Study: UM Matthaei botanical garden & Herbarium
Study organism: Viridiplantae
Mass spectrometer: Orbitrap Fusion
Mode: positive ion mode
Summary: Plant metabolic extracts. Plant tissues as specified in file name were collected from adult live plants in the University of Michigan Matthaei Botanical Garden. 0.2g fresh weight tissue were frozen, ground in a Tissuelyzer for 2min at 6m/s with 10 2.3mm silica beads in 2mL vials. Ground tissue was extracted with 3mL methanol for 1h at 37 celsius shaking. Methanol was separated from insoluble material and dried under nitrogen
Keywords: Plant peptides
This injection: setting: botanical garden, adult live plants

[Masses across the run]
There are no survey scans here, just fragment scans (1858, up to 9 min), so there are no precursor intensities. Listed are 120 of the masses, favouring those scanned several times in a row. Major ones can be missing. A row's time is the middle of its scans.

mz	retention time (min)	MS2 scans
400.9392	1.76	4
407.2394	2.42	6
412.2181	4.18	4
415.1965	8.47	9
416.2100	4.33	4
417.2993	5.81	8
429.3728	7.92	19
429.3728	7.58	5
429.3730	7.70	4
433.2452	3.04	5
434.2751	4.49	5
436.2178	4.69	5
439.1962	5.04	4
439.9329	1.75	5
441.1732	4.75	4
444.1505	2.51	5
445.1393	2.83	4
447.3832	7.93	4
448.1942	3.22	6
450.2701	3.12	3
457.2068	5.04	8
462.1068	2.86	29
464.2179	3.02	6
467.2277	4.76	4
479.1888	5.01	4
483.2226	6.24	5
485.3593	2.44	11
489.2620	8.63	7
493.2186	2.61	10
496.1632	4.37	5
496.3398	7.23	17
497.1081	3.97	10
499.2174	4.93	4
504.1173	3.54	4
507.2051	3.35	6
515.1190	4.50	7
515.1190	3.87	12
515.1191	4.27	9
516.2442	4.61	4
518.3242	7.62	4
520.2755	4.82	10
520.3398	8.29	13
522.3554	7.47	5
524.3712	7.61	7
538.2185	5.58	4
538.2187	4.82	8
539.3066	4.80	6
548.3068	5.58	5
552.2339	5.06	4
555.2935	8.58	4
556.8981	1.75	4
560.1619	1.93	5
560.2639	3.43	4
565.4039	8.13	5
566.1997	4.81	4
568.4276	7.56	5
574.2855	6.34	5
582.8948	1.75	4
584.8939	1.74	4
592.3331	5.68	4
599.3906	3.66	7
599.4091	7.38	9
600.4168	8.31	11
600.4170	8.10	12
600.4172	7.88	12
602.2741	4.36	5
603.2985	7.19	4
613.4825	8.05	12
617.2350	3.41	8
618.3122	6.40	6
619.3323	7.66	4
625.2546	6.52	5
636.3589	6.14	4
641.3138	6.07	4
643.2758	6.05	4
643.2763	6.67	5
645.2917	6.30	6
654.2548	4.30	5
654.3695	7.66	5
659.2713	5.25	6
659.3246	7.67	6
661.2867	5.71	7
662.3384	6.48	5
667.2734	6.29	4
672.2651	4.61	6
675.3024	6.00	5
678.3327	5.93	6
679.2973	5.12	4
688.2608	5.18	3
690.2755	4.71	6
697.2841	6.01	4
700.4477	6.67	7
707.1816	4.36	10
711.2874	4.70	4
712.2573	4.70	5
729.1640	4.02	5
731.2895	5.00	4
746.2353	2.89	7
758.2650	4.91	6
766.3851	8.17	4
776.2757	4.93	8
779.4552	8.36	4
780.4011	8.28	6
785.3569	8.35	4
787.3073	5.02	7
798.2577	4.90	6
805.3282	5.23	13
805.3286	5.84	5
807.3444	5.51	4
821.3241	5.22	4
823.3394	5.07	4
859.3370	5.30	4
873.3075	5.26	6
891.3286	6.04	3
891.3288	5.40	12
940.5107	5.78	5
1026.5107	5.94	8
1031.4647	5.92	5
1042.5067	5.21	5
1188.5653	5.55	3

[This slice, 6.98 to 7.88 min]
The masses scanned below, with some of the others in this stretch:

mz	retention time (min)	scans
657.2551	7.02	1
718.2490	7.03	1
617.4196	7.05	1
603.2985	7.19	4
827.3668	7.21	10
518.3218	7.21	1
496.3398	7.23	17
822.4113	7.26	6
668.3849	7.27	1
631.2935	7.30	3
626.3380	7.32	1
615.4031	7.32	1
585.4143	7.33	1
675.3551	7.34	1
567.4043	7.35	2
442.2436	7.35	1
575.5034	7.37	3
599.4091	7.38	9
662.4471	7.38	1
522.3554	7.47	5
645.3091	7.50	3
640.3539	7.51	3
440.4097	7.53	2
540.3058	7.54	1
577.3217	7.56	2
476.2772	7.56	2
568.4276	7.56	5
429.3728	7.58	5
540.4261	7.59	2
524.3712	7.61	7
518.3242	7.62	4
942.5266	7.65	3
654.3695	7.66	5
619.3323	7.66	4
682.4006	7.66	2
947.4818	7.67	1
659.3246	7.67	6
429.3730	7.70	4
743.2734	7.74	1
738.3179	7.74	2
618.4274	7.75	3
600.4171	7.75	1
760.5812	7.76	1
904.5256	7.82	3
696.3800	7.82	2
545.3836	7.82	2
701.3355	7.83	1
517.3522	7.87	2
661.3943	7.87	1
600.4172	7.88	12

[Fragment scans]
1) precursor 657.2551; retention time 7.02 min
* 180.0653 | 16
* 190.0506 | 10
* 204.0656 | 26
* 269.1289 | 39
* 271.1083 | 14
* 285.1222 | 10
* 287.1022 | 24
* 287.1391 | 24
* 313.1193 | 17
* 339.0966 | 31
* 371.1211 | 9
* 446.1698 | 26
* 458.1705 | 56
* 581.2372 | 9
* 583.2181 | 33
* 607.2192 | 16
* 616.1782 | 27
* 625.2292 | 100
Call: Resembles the [M+H]+ spectrum of Ep-PxB-6 (C=CC1=C(C)C(=Cc2[nH]c(C3c4[nH]c(Cc5[nH]c(C=O)c(C)c5CCO)c(C)c4C(=O)C3C(=O)OC)c(CCC(=O)O)c2C)NC1=O, m/z 643.2762); the precursor differs by +O -H2. (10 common, 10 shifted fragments) Likely C35H36N4O9, observed as [M+H]+. The scaffold is a hypothesis.
Peak assignments: 180.0653 C9H10NO3+; 190.0506 C10H8NO3+; 204.0656 C11H10NO3+; 269.1289 C16H17N2O2+; 271.1083 C15H15N2O3+; 287.1022 C15H15N2O4+; 287.1391 C16H19N2O3+; 313.1193 C17H17N2O4+; 371.1211 C14H19N4O8+; 446.1698 C22H26N2O8+•; 458.1705 C26H24N3O5+; 583.2181 C32H31N4O7+ loss of C3H6O2; 607.2192 C34H31N4O7+; 625.2292 C34H33N4O8+ loss of CH4O

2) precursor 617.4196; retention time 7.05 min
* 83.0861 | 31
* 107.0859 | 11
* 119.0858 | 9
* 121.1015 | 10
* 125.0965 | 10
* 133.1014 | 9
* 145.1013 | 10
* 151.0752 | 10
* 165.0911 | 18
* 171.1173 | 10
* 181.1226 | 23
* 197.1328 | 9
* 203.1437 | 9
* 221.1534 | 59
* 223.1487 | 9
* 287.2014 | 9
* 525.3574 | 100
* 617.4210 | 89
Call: Ion C40H57O5+, likely [M+H]+ of C40H56O5; structure open. Estimated probability 0.81.
Peak assignments: 83.0861 C6H11+; 107.0859 C8H11+; 119.0858 C9H11+; 121.1015 C9H13+; 125.0965 C8H13O+; 133.1014 C10H13+; 145.1013 C11H13+; 151.0752 C9H11O2+; 165.0911 C10H13O2+; 171.1173 C13H15+; 181.1226 C11H17O2+; 197.1328 C15H17+; 203.1437 C14H19O+; 221.1534 C14H21O2+; 223.1487 C17H19+; 287.2014 C19H27O2+; 525.3574 C33H49O5+ loss of C7H8; 617.4210 C40H57O5+ (precursor)

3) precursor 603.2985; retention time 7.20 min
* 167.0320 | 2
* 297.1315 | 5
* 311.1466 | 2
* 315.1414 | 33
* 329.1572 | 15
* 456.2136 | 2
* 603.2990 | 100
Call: Ion C27H48NaO13+, likely [M+Na]+ of C27H48O13; structure open. Estimated probability 0.99.
Peak assignments: 167.0320 C6H8NaO4+; 297.1315 C13H22NaO6+; 311.1466 C14H24NaO6+; 315.1414 C13H24NaO7+; 329.1572 C14H26NaO7+; 603.2990 C27H48NaO13+ (precursor)

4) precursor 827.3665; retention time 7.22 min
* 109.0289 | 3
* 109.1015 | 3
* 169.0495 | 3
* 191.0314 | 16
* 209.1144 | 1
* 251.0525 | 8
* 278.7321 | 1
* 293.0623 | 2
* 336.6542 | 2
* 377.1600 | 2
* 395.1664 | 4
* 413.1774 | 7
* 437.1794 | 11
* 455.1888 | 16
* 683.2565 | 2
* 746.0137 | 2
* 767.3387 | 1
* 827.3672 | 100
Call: Ion C38H60NaO18+, likely [M+Na]+ of C38H60O18; structure open. Estimated probability 0.86.
Peak assignments: 109.0289 C6H5O2+; 109.1015 C8H13+; 169.0495 C8H9O4+; 191.0314 C8H8NaO4+; 209.1144 C10H18NaO3+; 251.0525 C10H12NaO6+; 377.1600 C20H25O7+; 437.1794 C20H30NaO9+; 455.1888 C20H32NaO10+; 827.3672 C38H60NaO18+ (precursor)

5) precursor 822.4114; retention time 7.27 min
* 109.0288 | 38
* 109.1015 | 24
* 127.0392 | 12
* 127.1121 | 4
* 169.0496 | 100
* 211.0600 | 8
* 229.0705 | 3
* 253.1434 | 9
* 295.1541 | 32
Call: Ion C38H64NO18+, likely [M+NH4]+ of C38H60O18; structure open. Estimated probability 0.93.
Peak assignments: 109.0288 C6H5O2+; 109.1015 C8H13+; 127.0392 C6H7O3+; 127.1121 C8H15O+; 169.0496 C8H9O4+; 211.0600 C10H11O5+; 253.1434 C14H21O4+; 295.1541 C16H23O5+

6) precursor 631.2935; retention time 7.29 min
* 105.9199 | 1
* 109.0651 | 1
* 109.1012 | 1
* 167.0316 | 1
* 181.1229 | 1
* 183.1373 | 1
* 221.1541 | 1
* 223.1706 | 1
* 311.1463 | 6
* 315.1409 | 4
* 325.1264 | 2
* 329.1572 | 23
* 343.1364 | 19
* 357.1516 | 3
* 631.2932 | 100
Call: Ion C28H48NaO14+, likely [M+Na]+ of C28H48O14; structure open. Estimated probability 0.94.
Peak assignments: 167.0316 C6H8NaO4+; 221.1541 C14H21O2+; 311.1463 C14H24NaO6+; 315.1409 C13H24NaO7+; 325.1264 C14H22NaO7+; 329.1572 C14H26NaO7+; 343.1364 C14H24NaO8+; 357.1516 C15H26NaO8+; 631.2932 C28H48NaO14+ (precursor)

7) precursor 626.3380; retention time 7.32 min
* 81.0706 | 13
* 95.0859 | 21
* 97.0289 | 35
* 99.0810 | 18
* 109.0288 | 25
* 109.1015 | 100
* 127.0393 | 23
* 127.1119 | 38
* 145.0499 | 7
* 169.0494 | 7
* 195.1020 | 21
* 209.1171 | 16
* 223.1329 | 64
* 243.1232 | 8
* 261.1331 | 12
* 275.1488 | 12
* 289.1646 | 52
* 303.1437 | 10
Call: Comes out with scan 6, and the two masses fit one molecule, C28H48O14, as [M+Na]+ there and [M+NH4]+ here. Tentatively CC(=O)OCC1OC(CO)(OC2OC(CO)C(O)C(OC(=O)CCCC(C)C)C2OC(=O)CCCC(C)C)C(O)C1O or a related isomer (C28H48O14, [M+NH4]+). Estimated probability 0.50. Likely class: Saccharolipids.
Peak assignments: 81.0706 C6H9+; 95.0859 C7H11+; 97.0289 C5H5O2+; 99.0810 C6H11O+; 109.0288 C6H5O2+; 109.1015 C8H13+; 127.0393 C6H7O3+; 127.1119 C8H15O+; 145.0499 C6H9O4+; 169.0494 C8H9O4+; 195.1020 C11H15O3+; 209.1171 C12H17O3+; 223.1329 C13H19O3+; 243.1232 C12H19O5+; 261.1331 C12H21O6+; 275.1488 C13H23O6+; 289.1646 C14H25O6+; 303.1437 C14H23O7+

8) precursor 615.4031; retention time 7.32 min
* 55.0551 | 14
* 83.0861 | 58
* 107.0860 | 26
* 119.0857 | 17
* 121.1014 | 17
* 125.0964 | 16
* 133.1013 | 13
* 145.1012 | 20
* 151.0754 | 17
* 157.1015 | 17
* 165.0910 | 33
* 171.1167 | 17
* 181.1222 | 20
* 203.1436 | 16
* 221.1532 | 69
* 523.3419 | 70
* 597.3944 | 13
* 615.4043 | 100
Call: Best ion formula, uncertain: C40H55O5+. Estimated probability 0.67.
Peak assignments: 55.0551 C4H7+; 83.0861 C6H11+; 107.0860 C8H11+; 119.0857 C9H11+; 121.1014 C9H13+; 125.0964 C8H13O+; 133.1013 C10H13+; 145.1012 C11H13+; 151.0754 C9H11O2+; 157.1015 C12H13+; 165.0910 C10H13O2+; 171.1167 C13H15+; 181.1222 C11H17O2+; 203.1436 C14H19O+; 221.1532 C14H21O2+; 523.3419 C33H47O5+ loss of C7H8; 597.3944 C40H53O4+ loss of H2O; 615.4043 C40H55O5+ (precursor)

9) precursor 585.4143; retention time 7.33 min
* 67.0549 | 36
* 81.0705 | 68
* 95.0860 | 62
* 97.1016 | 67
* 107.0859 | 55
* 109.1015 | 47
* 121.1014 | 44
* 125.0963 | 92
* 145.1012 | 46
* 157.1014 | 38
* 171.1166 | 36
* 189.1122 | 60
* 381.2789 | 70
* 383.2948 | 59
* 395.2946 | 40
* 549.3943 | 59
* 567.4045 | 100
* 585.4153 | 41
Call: The ion is C36H57O6+. Estimated probability 0.94.
Peak assignments: 67.0549 C5H7+; 81.0705 C6H9+; 95.0860 C7H11+; 97.1016 C7H13+; 107.0859 C8H11+; 109.1015 C8H13+; 121.1014 C9H13+; 125.0963 C8H13O+; 145.1012 C11H13+; 157.1014 C12H13+; 171.1166 C13H15+; 189.1122 C9H17O4+; 381.2789 C26H37O2+; 383.2948 C26H39O2+; 395.2946 C27H39O2+; 549.3943 C36H53O4+ loss of 2 H2O; 567.4045 C36H55O5+ loss of H2O; 585.4153 C36H57O6+ (precursor)

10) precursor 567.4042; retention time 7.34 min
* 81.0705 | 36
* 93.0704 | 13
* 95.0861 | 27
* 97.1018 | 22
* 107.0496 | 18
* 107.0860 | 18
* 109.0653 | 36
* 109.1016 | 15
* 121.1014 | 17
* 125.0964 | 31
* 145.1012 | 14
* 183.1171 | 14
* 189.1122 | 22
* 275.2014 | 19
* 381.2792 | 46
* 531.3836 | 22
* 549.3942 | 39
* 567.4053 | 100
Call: The ion is C36H55O5+. Estimated probability 0.99.
Peak assignments: 81.0705 C6H9+; 93.0704 C7H9+; 95.0861 C7H11+; 97.1018 C7H13+; 107.0496 C7H7O+; 107.0860 C8H11+; 109.0653 C7H9O+; 109.1016 C8H13+; 121.1014 C9H13+; 125.0964 C8H13O+; 145.1012 C11H13+; 183.1171 C14H15+; 189.1122 C9H17O4+; 275.2014 C18H27O2+; 381.2792 C26H37O2+; 531.3836 C36H51O3+ loss of 2 H2O; 549.3942 C36H53O4+ loss of H2O; 567.4053 C36H55O5+ (precursor)

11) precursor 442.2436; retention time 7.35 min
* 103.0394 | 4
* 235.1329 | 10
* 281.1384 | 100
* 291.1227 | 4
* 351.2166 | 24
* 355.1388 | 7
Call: Best ion formula, uncertain: C22H36NO8+. Estimated probability 0.80.
Peak assignments: 235.1329 C14H19O3+; 281.1384 C15H21O5+; 351.2166 C20H31O5+ loss of C2H5NO3; 355.1388 C17H23O8+ loss of C5H13N

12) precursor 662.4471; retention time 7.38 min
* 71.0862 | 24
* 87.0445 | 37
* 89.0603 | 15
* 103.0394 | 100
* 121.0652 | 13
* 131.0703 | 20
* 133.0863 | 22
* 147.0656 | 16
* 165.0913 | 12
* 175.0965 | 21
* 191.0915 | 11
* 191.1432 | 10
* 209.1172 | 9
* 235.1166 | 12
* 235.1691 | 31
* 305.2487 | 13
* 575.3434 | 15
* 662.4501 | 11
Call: Ion C34H64NO11+, likely [M+NH4]+ of C34H60O11; structure open. Estimated probability 0.98. Likely class: Benzene and substituted derivatives.
Peak assignments: 71.0862 C5H11+; 87.0445 C4H7O2+; 89.0603 C4H9O2+; 103.0394 C4H7O3+; 121.0652 C8H9O+; 131.0703 C6H11O3+; 133.0863 C6H13O3+; 147.0656 C6H11O4+; 165.0913 C10H13O2+; 175.0965 C8H15O4+; 191.0915 C8H15O5+; 191.1432 C13H19O+; 209.1172 C12H17O3+; 235.1691 C15H23O2+; 305.2487 C20H33O2+; 575.3434 C29H51O11+ loss of C5H13N; 662.4501 C34H64NO11+ (precursor)
Possible structures for C34H60O11 [M+NH4]+ (probability): 20% CCC(C)(C)c1ccc(OCCOCCOCCOCCOCCOCCOCCOCCOCC(=O)O)c(C(C)(C)CC)c1 (in silico); 80% something else

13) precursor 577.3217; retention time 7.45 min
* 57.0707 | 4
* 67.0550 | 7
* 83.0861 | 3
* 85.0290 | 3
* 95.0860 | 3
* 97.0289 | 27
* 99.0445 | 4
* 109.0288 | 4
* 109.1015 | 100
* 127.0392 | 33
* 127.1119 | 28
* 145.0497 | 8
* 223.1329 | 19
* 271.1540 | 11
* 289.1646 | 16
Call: The ion is C28H49O12+. Estimated probability 0.99.
Peak assignments: 57.0707 C4H9+; 67.0550 C5H7+; 97.0289 C5H5O2+; 99.0445 C5H7O2+; 109.0288 C6H5O2+; 109.1015 C8H13+; 127.0392 C6H7O3+; 127.1119 C8H15O+; 145.0497 C6H9O4+; 223.1329 C13H19O3+; 271.1540 C14H23O5+; 289.1646 C14H25O6+

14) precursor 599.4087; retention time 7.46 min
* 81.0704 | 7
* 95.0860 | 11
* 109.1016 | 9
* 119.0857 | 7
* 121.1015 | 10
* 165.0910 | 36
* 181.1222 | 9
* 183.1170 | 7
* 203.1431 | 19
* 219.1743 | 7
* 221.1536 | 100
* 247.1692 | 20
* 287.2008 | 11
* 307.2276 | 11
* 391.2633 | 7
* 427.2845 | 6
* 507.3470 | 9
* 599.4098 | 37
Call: Best ion formula, uncertain: C40H55O4+. Estimated probability 0.81.
Peak assignments: 81.0704 C6H9+; 95.0860 C7H11+; 109.1016 C8H13+; 119.0857 C9H11+; 121.1015 C9H13+; 165.0910 C10H13O2+; 181.1222 C11H17O2+; 183.1170 C14H15+; 203.1431 C14H19O+; 219.1743 C15H23O+; 221.1536 C14H21O2+; 247.1692 C16H23O2+; 287.2008 C19H27O2+; 307.2276 C19H31O3+; 391.2633 C27H35O2+; 427.2845 C27H39O4+; 507.3470 C33H47O4+ loss of C7H8; 599.4098 C40H55O4+ (precursor)

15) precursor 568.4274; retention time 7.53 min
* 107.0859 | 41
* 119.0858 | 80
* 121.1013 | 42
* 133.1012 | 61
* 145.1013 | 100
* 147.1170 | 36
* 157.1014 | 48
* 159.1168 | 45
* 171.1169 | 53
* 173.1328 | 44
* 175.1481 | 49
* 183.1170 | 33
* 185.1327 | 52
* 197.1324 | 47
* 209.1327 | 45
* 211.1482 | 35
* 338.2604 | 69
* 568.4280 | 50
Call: Fragments with one fitting formula: 173.1328 C13H17+, 171.1169 C13H15+, 159.1168 C12H15+, 157.1014 C12H13+, 147.1170 C11H15+, 145.1013 C11H13+, 133.1012 C10H13+, 121.1013 C9H13+, 119.0858 C9H11+, 107.0859 C8H11+. Formula candidates: C36H59NO2P+ 0.14.

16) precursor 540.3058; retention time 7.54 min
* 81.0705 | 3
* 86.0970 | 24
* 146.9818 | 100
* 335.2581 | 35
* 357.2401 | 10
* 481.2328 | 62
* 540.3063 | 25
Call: Tentatively the lipid LPC 18:3 (C26H48NO7P, [M+Na]+). Estimated probability 0.64.
Peak assignments: 86.0970 C5H12N+; 146.9818 C2H5NaO4P+; 335.2581 C21H35O3+; 481.2328 C23H39NaO7P+ loss of C3H9N; 540.3063 C26H48NNaO7P+ (precursor)

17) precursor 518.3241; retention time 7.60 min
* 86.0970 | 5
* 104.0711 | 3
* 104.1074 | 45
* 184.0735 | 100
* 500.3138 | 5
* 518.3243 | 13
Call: Elutes with scan 16, and together they fit one molecule, C26H48NO7P, as [M+Na]+ there and [M+H]+ here. Fragments are those of a lysophosphatidylcholine. Mass fits LPC 18:3, C26H48NO7P, as [M+H]+. Double-bond position and branching are not determined.
Peak assignments: 86.0970 C5H12N+; 104.1074 C5H14NO+; 184.0735 C5H15NO4P+; 500.3138 C26H47NO6P+ loss of H2O; 518.3243 C26H49NO7P+ (precursor)

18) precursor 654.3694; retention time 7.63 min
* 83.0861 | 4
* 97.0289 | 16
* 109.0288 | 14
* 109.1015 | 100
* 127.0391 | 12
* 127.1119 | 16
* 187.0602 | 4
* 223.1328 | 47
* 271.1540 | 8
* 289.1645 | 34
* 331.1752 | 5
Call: Tentatively CCC(C)CCCC(=O)OC1C(OC2(CO)OC(COC(C)=O)C(O)C2O)OC(CO)C(O)C1OC(=O)CCCC(C)CC or a related isomer (C30H52O14, [M+NH4]+). Estimated probability 0.52. Likely class: Saccharolipids.
Peak assignments: 97.0289 C5H5O2+; 109.0288 C6H5O2+; 109.1015 C8H13+; 127.0391 C6H7O3+; 127.1119 C8H15O+; 223.1328 C13H19O3+; 271.1540 C14H23O5+; 289.1645 C14H25O6+; 331.1752 C16H27O7+
Possible structures for C30H52O14 [M+NH4]+ (probability): 13% CCC(C)CCCC(=O)OC1C(OC2(CO)OC(COC(C)=O)C(O)C2O)OC(CO)C(O)C1OC(=O)CCCC(C)CC; 87% something else

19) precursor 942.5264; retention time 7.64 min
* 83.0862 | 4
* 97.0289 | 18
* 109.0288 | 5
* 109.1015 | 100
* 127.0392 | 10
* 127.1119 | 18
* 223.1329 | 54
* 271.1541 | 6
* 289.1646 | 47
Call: Ion C44H80NO20+, likely [M+NH4]+ of C44H76O20; structure open. Estimated probability 0.99. Likely class: Saccharolipids.
Peak assignments: 97.0289 C5H5O2+; 109.0288 C6H5O2+; 109.1015 C8H13+; 127.0392 C6H7O3+; 127.1119 C8H15O+; 223.1329 C13H19O3+; 271.1541 C14H23O5+; 289.1646 C14H25O6+

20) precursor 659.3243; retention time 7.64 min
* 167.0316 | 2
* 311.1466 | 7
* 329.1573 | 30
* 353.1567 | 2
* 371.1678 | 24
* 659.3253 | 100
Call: Appears at about the same time as scan 18, and together they fit one molecule, C30H52O14, as [M+NH4]+ there and [M+Na]+ here. The ion is then C30H52NaO14+.
Peak assignments: 167.0316 C6H8NaO4+; 311.1466 C14H24NaO6+; 329.1573 C14H26NaO7+; 353.1567 C16H26NaO7+; 371.1678 C16H28NaO8+; 659.3253 C30H52NaO14+ (precursor)

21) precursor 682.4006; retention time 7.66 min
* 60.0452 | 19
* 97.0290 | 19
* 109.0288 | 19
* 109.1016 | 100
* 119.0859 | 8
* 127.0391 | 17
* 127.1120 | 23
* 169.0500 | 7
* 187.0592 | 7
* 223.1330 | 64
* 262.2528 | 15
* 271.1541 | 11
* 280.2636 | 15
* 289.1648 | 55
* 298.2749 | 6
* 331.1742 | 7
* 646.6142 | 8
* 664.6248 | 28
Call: Ion C32H60NO14+, likely [M+NH4]+ of C32H56O14; structure open. Estimated probability 0.99.
Peak assignments: 97.0290 C5H5O2+; 109.0288 C6H5O2+; 109.1016 C8H13+; 119.0859 C9H11+; 127.0391 C6H7O3+; 127.1120 C8H15O+; 169.0500 C8H9O4+; 223.1330 C13H19O3+; 262.2528 C18H32N+; 271.1541 C14H23O5+; 280.2636 C18H34NO+; 289.1648 C14H25O6+; 298.2749 C18H36NO2+

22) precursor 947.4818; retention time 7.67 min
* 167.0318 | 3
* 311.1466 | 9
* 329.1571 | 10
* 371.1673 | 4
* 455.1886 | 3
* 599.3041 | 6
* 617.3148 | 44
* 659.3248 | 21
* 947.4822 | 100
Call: Comes out with scan 19, and the two masses fit one molecule, C44H76O20, as [M+NH4]+ there and [M+Na]+ here. That would make the ion C44H76NaO20+.
Peak assignments: 167.0318 C6H8NaO4+; 311.1466 C14H24NaO6+; 329.1571 C14H26NaO7+; 371.1673 C16H28NaO8+; 455.1886 C20H32NaO10+; 599.3041 C28H48NaO12+; 617.3148 C28H50NaO13+; 659.3248 C30H52NaO14+; 947.4822 C44H76NaO20+ (precursor)

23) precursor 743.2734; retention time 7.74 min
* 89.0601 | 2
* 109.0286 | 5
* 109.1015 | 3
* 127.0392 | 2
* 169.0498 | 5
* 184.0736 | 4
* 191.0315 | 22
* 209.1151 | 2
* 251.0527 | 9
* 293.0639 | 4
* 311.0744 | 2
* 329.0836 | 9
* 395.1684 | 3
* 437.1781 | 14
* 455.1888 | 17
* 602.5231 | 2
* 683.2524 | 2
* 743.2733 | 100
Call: Ion C32H48NaO18+, likely [M+Na]+ of C32H48O18; structure open. Estimated probability 0.98.
Peak assignments: 89.0601 C4H9O2+; 109.0286 C6H5O2+; 109.1015 C8H13+; 127.0392 C6H7O3+; 169.0498 C8H9O4+; 191.0315 C8H8NaO4+; 209.1151 C10H18NaO3+; 251.0527 C10H12NaO6+; 293.0639 C12H14NaO7+; 311.0744 C12H16NaO8+; 395.1684 C18H28NaO8+; 437.1781 C20H30NaO9+; 455.1888 C20H32NaO10+; 683.2524 C30H44NaO16+ loss of C2H4O2; 743.2733 C32H48NaO18+ (precursor)

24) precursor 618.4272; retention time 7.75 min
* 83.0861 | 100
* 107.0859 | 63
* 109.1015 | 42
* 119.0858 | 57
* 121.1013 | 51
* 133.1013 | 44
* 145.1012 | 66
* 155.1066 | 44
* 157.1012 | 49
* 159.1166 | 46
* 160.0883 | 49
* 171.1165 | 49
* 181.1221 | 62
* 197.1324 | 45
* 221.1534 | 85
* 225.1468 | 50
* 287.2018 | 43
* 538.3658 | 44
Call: Fragments with one fitting formula: 171.1165 C13H15+, 159.1166 C12H15+, 157.1012 C12H13+, 155.1066 C9H15O2+, 145.1012 C11H13+, 133.1013 C10H13+, 121.1013 C9H13+, 119.0858 C9H11+, 109.1015 C8H13+, 107.0859 C8H11+, 83.0861 C6H11+. Formula candidates: C38H56N3O4+ 0.15.

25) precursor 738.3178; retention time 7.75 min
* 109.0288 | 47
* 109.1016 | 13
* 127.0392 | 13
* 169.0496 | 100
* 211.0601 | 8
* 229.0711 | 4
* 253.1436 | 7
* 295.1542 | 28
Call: Appears at about the same time as scan 23, and together they fit one molecule, C32H48O18, as [M+Na]+ there and [M+NH4]+ here. That would make the ion C32H52NO18+.
Peak assignments: 109.0288 C6H5O2+; 109.1016 C8H13+; 127.0392 C6H7O3+; 169.0496 C8H9O4+; 211.0601 C10H11O5+; 229.0711 C10H13O6+; 253.1436 C14H21O4+; 295.1542 C16H23O5+

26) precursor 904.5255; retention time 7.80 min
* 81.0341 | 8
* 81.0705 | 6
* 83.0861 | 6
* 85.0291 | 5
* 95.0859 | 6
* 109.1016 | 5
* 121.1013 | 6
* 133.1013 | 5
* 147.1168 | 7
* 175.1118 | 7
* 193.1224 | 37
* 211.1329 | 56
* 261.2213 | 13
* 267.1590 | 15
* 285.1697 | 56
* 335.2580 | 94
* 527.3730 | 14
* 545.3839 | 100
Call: Ion C45H78NO17+, likely [M+NH4]+ of C45H74O17; structure open. Estimated probability 0.95.
Peak assignments: 81.0341 C5H5O+; 81.0705 C6H9+; 83.0861 C6H11+; 85.0291 C4H5O2+; 95.0859 C7H11+; 109.1016 C8H13+; 121.1013 C9H13+; 133.1013 C10H13+; 147.1168 C11H15+; 175.1118 C12H15O+; 193.1224 C12H17O2+; 211.1329 C12H19O3+; 261.2213 C18H29O+; 267.1590 C15H23O4+; 285.1697 C15H25O5+; 335.2580 C21H35O3+; 527.3730 C33H51O5+; 545.3839 C33H53O6+

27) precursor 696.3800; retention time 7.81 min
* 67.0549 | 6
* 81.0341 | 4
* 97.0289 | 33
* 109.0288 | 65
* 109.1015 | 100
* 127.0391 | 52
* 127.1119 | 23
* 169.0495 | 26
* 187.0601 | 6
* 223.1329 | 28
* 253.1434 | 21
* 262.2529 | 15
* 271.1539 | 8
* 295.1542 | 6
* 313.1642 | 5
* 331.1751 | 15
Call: Ion C32H58NO15+, likely [M+NH4]+ of C32H54O15; structure open. Estimated probability 1.00.
Peak assignments: 67.0549 C5H7+; 97.0289 C5H5O2+; 109.0288 C6H5O2+; 109.1015 C8H13+; 127.0391 C6H7O3+; 127.1119 C8H15O+; 169.0495 C8H9O4+; 187.0601 C8H11O5+; 223.1329 C13H19O3+; 253.1434 C14H21O4+; 262.2529 C18H32N+; 271.1539 C14H23O5+; 295.1542 C16H23O5+; 313.1642 C16H25O6+; 331.1751 C16H27O7+
Possible structures for C32H54O15 [M+NH4]+ (probability): 8% CCC(C)CCCC(=O)OC1C(COC(C)=O)OC(OCC2(O)OC(CO)C(OC(C)=O)C2OC(=O)CCCC(C)CC)C(O)C1O; 5% CC(=O)OCC1OC(OCC2(O)OC(CO)C(OC(C)=O)C2OC(=O)CCCCC(C)C)C(O)C(O)C1OC(=O)CCCCC(C)C; 87% something else

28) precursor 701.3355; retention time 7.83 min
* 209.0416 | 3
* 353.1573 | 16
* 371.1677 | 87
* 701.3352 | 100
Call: Appears at about the same time as scan 27, and together they fit one molecule, C32H54O15, as [M+NH4]+ there and [M+Na]+ here. That would make the ion C32H54NaO15+.
Peak assignments: 353.1573 C16H26NaO7+; 371.1677 C16H28NaO8+; 701.3352 C32H54NaO15+ (precursor)
Possible structures for C32H54O15 [M+Na]+ (probability): 11% CCC(C)CC(=O)OC1C(CO)OC(OC2(CO)OC(COC(C)=O)C(O)C2O)C(OC(=O)CC(C)CC)C1OC(=O)CC(C)CC; 3% CCCCCC(=O)OC1C(CO)OC(OC2(CO)OC(COC(C)=O)C(O)C2O)C(OC(=O)CCCCC)C1OC(=O)CCCCC (in silico); 86% something else

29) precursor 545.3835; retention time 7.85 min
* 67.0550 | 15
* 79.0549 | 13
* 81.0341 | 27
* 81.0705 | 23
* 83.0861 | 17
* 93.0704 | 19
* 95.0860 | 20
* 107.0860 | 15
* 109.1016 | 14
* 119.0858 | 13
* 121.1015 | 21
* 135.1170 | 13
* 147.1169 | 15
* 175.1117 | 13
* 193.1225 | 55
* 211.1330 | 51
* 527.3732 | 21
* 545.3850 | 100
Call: The ion is C33H53O6+. Estimated probability 0.94.
Peak assignments: 67.0550 C5H7+; 79.0549 C6H7+; 81.0341 C5H5O+; 81.0705 C6H9+; 83.0861 C6H11+; 93.0704 C7H9+; 95.0860 C7H11+; 107.0860 C8H11+; 109.1016 C8H13+; 119.0858 C9H11+; 121.1015 C9H13+; 135.1170 C10H15+; 147.1169 C11H15+; 175.1117 C12H15O+; 193.1225 C12H17O2+; 211.1330 C12H19O3+; 527.3732 C33H51O5+ loss of H2O; 545.3850 C33H53O6+ (precursor)

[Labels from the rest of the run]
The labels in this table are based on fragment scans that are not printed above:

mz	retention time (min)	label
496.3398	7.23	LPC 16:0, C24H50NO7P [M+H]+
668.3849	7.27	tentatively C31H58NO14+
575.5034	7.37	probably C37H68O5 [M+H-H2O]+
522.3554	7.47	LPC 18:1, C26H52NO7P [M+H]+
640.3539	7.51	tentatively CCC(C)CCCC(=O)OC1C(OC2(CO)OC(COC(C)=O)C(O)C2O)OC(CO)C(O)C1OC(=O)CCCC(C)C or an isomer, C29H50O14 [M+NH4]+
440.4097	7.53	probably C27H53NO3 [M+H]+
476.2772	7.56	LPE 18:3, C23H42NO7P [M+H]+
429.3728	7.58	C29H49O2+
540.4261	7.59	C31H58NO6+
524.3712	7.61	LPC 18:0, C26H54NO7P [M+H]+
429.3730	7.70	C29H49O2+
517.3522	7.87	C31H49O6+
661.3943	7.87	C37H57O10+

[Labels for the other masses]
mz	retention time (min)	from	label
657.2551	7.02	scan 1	probably C35H36N4O9 [M+H]+
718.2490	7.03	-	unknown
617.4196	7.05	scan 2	probably C40H56O5 [M+H]+
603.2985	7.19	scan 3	probably C27H48O13 [M+Na]+
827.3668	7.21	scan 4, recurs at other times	probably C38H60O18 [M+Na]+ (perhaps background, or a peak's tail)
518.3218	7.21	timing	probably [M+Na]+ of the molecule that gives 496.3398 (LPC 16:0)
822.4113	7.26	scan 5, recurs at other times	probably C38H60O18 [M+NH4]+ (perhaps background, or a peak's tail)
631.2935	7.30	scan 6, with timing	probably [M+Na]+ of the molecule that gives 626.3380 (C28H48O14)
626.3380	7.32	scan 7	tentatively CC(=O)OCC1OC(CO)(OC2OC(CO)C(O)C(OC(=O)CCCC(C)C)C2OC(=O)CCCC(C)C)C(O)C1O or an isomer, C28H48O14 [M+NH4]+
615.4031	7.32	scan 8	tentatively C40H55O5+
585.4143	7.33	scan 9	C36H57O6+
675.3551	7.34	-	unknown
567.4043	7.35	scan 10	C36H55O5+
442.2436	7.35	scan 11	tentatively C22H36NO8+
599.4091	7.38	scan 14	tentatively C40H55O4+
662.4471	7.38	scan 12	probably C34H60O11 [M+NH4]+
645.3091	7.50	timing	probably [M+Na]+ of the molecule that gives 640.3539 (C29H50O14)
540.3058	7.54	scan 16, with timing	probably [M+Na]+ of the molecule that gives 518.3242 (LPC 18:3)
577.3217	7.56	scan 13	C28H49O12+
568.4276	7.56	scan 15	unknown
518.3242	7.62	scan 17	LPC 18:3, C26H48NO7P [M+H]+
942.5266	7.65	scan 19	probably C44H76O20 [M+NH4]+
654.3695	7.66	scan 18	tentatively CCC(C)CCCC(=O)OC1C(OC2(CO)OC(COC(C)=O)C(O)C2O)OC(CO)C(O)C1OC(=O)CCCC(C)CC or an isomer, C30H52O14 [M+NH4]+
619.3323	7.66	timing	probably [M+H-H2O]+ of the molecule that gives 654.3695 (C30H52O14)
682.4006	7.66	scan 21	probably C32H56O14 [M+NH4]+
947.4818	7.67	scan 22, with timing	probably [M+Na]+ of the molecule that gives 942.5266 (C44H76O20)
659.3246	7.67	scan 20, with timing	probably [M+Na]+ of the molecule that gives 654.3695 (C30H52O14)
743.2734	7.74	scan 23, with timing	probably [M+Na]+ of the molecule that gives 738.3179 (C32H48O18)
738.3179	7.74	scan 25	probably C32H48O18 [M+NH4]+
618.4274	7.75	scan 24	unknown
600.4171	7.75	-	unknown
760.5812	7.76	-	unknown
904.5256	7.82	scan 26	probably C45H74O17 [M+NH4]+
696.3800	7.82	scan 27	probably C32H54O15 [M+NH4]+
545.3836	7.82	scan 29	C33H53O6+
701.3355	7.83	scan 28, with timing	probably [M+Na]+ of the molecule that gives 696.3800 (C32H54O15)
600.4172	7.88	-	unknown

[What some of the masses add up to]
- At 7.23 min, 2 masses probably come from one molecule, LPC 16:0 (C24H50NO7P): 496.3398 [M+H]+ and 518.3218 [M+Na]+.
- At 7.32 min, 2 masses probably come from one molecule, tentatively CC(=O)OCC1OC(CO)(OC2OC(CO)C(O)C(OC(=O)CCCC(C)C)C2OC(=O)CCCC(C)C)C(O)C1O or an isomer (C28H48O14): 626.3380 [M+NH4]+ and 631.2935 [M+Na]+.
- At 7.51 min, 2 masses probably come from one molecule, tentatively CCC(C)CCCC(=O)OC1C(OC2(CO)OC(COC(C)=O)C(O)C2O)OC(CO)C(O)C1OC(=O)CCCC(C)C or an isomer (C29H50O14): 640.3539 [M+NH4]+ and 645.3091 [M+Na]+.
- At 7.62 min, 2 masses probably come from one molecule, LPC 18:3 (C26H48NO7P): 518.3242 [M+H]+ and 540.3058 [M+Na]+.
- At 7.65 min, 2 masses probably come from one molecule, C44H76O20: 942.5266 [M+NH4]+ and 947.4818 [M+Na]+.
- At 7.66 min, 3 masses probably come from one molecule, tentatively CCC(C)CCCC(=O)OC1C(OC2(CO)OC(COC(C)=O)C(O)C2O)OC(CO)C(O)C1OC(=O)CCCC(C)CC or an isomer (C30H52O14): 654.3695 [M+NH4]+, 659.3246 [M+Na]+ and 619.3323 [M+H-H2O]+.
- At 7.74 min, 2 masses probably come from one molecule, C32H48O18: 738.3179 [M+NH4]+ and 743.2734 [M+Na]+.
- At 7.82 min, 2 masses probably come from one molecule, C32H54O15: 696.3800 [M+NH4]+ and 701.3355 [M+Na]+.